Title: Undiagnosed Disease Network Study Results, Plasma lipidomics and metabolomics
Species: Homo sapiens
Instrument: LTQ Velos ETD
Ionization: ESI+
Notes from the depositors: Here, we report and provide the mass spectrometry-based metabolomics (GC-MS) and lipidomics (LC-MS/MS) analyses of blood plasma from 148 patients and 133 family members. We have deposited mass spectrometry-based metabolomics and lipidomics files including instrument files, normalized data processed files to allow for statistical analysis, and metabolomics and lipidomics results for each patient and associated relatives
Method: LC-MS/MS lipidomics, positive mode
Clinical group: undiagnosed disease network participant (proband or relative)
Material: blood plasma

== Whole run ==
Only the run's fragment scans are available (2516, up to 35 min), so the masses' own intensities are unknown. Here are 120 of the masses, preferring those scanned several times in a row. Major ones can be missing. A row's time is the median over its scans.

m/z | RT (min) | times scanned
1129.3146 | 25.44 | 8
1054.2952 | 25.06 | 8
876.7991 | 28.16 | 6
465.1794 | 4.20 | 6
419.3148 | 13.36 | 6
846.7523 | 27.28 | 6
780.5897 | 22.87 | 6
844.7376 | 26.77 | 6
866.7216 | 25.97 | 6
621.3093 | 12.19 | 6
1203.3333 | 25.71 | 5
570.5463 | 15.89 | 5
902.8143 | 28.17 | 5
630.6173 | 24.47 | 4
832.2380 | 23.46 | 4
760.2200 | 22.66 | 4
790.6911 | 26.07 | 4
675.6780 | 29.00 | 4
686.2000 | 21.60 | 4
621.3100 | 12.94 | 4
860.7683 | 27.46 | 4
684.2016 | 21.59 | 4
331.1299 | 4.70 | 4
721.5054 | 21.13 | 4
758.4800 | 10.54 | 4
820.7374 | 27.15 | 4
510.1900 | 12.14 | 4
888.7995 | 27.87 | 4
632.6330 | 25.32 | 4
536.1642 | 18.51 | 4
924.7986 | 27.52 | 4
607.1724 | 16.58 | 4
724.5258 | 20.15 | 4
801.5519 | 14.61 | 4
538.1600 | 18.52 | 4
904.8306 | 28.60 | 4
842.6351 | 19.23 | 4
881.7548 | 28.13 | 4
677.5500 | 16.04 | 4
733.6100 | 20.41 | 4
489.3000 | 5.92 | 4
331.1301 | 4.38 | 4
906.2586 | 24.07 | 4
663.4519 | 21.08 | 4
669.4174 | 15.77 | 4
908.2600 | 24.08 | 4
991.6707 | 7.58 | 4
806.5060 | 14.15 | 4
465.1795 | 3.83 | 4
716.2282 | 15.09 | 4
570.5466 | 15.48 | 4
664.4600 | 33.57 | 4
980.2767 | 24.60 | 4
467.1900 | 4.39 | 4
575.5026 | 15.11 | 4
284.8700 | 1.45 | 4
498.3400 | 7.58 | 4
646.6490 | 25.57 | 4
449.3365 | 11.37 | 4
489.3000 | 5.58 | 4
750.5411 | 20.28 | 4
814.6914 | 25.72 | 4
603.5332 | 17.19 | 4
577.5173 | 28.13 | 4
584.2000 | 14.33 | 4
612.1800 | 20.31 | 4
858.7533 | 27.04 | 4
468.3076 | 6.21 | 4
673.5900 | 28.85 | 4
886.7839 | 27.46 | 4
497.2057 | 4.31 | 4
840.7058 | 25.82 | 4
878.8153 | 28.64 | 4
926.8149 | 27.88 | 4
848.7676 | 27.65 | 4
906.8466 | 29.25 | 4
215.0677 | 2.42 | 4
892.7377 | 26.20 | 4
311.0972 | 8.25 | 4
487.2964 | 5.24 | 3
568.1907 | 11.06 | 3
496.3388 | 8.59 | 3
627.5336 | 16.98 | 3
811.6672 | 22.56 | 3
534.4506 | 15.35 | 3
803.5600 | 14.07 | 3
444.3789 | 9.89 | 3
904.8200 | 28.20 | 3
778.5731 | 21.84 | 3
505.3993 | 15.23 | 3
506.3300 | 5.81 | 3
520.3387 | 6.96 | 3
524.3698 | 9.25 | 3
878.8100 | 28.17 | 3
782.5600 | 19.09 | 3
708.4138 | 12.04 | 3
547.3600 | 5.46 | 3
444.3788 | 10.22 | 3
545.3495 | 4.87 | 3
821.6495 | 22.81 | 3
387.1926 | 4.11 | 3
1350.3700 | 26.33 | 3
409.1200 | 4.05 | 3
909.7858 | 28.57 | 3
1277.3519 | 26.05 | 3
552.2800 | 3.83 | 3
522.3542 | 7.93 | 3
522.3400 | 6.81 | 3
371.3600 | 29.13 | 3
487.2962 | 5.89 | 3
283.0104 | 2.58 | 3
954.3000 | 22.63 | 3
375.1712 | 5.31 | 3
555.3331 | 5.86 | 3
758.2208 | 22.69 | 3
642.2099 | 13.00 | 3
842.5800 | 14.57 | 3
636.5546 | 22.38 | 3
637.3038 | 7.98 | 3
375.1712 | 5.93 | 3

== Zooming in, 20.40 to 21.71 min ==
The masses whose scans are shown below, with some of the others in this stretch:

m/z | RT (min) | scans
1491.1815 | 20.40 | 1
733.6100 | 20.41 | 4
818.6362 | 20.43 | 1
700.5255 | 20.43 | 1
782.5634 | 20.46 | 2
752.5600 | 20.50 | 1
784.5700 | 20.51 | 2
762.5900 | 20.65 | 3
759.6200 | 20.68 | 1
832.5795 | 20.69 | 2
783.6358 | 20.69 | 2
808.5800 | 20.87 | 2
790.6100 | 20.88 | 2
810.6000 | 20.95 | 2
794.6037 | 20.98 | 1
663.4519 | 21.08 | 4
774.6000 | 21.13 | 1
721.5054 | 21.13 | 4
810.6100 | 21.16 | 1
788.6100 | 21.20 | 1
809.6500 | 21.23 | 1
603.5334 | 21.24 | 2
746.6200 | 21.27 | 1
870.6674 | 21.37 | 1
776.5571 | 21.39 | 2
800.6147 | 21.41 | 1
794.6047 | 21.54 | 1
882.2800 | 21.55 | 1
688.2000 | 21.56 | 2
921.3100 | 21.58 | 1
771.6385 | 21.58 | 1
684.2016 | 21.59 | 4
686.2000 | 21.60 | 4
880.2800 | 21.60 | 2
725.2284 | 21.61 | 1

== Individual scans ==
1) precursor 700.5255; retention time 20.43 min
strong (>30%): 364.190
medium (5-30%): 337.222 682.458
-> Tentative composition C39H75NO7P+. This scan alone may not settle the call.

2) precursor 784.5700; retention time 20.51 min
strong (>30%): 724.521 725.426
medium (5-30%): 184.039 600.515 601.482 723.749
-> Tentative composition C42H82NNaO8P+. The selected precursor is its M+2 isotope peak.

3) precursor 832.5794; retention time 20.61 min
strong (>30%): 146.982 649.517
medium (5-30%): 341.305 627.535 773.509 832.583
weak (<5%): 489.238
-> Tentatively the lipid PC 38:4 (C46H84NO8P, [M+Na]+). (p = 0.50).
Fragment ions:
- 832.583: C46H84NNaO8P+ (precursor)
- 773.509: C43H75NaO8P+ (loss of C3H9N)
- 627.535: C41H71O4+
- 489.238: C25H39NaO6P+
- 341.305: C21H41O3+
- 146.982: C2H5NaO4P+

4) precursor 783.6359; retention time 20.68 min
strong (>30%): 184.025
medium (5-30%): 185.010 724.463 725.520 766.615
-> Tentative composition C45H88N2O6P+. This scan alone may not settle the call.

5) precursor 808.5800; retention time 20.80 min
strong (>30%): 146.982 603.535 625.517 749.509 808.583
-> Tentative composition C44H84NNaO8P+. (p = 0.64).
Fragment ions:
- 808.583: C44H84NNaO8P+ (precursor)
- 749.509: C41H75NaO8P+ (loss of C3H9N)
- 603.535: C39H71O4+
- 146.982: C2H5NaO4P+

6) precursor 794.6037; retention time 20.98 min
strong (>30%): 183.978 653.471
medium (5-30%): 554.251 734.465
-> Tentative composition C46H85NO7P+. This scan alone may not settle the call.

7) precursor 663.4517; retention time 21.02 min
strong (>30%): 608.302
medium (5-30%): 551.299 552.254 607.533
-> Composition C42H64O4P+; not identified further. This scan alone may not settle the call. Some main peaks are unassigned, so the spectrum may be mixed.

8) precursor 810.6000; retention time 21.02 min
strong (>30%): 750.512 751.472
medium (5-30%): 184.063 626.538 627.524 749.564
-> Tentative composition C46H85NO8P+. This scan alone may not settle the call.

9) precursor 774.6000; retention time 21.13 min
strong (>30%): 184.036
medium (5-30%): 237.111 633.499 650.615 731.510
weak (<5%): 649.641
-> Tentative composition C43H85NO8P+. This scan alone may not settle the call. (p = 0.77).
Fragment ions:
- 184.036: C4H11NO5P+

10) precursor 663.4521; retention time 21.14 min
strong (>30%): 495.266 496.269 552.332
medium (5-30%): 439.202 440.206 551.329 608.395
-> [M+H]+ of C42H63O4P, probably Tris(2,4-di-tert-butylphenyl)phosphate, CC(C)(C)c1ccc(OP(=O)(Oc2ccc(C(C)(C)C)cc2C(C)(C)C)Oc2ccc(C(C)(C)C)cc2C(C)(C)C)c(C(C)(C)C)c1.

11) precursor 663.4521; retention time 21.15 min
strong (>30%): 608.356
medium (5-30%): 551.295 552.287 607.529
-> Composition C42H64O4P+; not identified further. This scan alone may not settle the call. Some main peaks are unassigned, so the spectrum may be mixed.

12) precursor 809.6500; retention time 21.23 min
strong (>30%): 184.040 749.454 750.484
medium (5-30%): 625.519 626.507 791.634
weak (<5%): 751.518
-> Tentative composition C47H90N2O6P+. This scan alone may not settle the call. Some main peaks are unassigned, so the spectrum may be mixed.

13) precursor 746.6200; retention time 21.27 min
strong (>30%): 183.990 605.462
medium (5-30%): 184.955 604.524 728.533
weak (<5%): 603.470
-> Tentative composition C42H86N2O6P+. The selected precursor is its M+1 isotope peak.

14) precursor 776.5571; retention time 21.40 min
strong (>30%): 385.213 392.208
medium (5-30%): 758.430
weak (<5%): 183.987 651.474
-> Composition C45H79NO7P+; not identified further. This scan alone may not settle the call.

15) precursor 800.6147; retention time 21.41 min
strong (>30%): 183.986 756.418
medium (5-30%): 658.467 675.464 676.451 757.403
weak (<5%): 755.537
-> Composition C45H87NO8P+; not identified further. This scan alone may not settle the call. Some main peaks are unassigned, so the spectrum may be mixed.

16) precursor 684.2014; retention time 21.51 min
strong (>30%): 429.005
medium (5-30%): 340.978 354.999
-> Likely siloxane background ion. This scan alone may not settle the call. (p = 0.93)

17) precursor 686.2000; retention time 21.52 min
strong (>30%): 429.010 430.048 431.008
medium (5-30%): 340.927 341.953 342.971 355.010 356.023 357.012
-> Likely siloxane background ion. This scan alone may not settle the call. (p = 0.93)

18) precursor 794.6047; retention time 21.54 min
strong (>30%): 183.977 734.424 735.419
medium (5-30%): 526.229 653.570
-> Tentative composition C46H85NO7P+. This scan alone may not settle the call. (p = 0.84)

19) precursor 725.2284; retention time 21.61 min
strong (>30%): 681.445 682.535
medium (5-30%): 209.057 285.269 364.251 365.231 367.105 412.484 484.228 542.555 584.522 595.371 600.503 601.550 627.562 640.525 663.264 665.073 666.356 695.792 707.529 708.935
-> Tentative composition C33H41O18+. This scan alone may not settle the call. Some main peaks are unassigned, so the spectrum may be mixed.

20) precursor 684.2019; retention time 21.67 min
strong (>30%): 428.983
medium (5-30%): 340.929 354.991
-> Likely siloxane background ion. This scan alone may not settle the call. (p = 0.93)

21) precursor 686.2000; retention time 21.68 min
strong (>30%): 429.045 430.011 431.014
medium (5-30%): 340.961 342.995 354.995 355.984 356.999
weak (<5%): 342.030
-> Likely siloxane background ion. This scan alone may not settle the call. (p = 0.93)

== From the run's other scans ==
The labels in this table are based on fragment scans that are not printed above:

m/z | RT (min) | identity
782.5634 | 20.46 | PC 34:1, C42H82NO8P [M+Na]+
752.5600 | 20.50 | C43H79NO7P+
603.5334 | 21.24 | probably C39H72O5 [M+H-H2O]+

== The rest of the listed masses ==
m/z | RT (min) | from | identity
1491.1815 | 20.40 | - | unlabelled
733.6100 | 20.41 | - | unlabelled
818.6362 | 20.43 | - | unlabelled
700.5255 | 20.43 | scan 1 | tentatively C39H75NO7P+
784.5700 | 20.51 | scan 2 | perhaps an isotope peak of C42H82NNaO8P+
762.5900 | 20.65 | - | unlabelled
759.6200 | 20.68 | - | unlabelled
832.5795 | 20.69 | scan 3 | tentatively PC 38:4, C46H84NO8P [M+Na]+
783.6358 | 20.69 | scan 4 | tentatively C45H88N2O6P+
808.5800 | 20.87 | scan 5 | tentatively C44H84NNaO8P+
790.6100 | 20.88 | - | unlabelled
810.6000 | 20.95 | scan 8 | tentatively C46H85NO8P+
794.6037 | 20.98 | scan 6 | tentatively C46H85NO7P+
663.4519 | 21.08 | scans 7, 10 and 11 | likely Tris(2,4-di-tert-butylphenyl)phosphate, C42H63O4P [M+H]+, usually a lab contaminant
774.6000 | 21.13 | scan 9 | tentatively C43H85NO8P+
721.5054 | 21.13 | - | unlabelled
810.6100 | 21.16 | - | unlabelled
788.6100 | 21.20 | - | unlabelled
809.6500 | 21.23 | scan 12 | tentatively C47H90N2O6P+ (the spectrum may be mixed)
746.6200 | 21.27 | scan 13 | perhaps an isotope peak of C42H86N2O6P+
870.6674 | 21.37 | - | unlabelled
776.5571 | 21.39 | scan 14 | probably C45H79NO7P+
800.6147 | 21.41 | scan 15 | probably C45H87NO8P+ (the spectrum may be mixed)
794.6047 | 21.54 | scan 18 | tentatively C46H85NO7P+
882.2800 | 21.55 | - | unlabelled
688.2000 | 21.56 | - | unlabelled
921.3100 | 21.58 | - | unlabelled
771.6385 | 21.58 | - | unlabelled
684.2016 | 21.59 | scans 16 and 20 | probably a siloxane background ion
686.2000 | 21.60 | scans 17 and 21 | probably a siloxane background ion
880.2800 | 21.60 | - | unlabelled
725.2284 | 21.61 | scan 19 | tentatively C33H41O18+ (the spectrum may be mixed)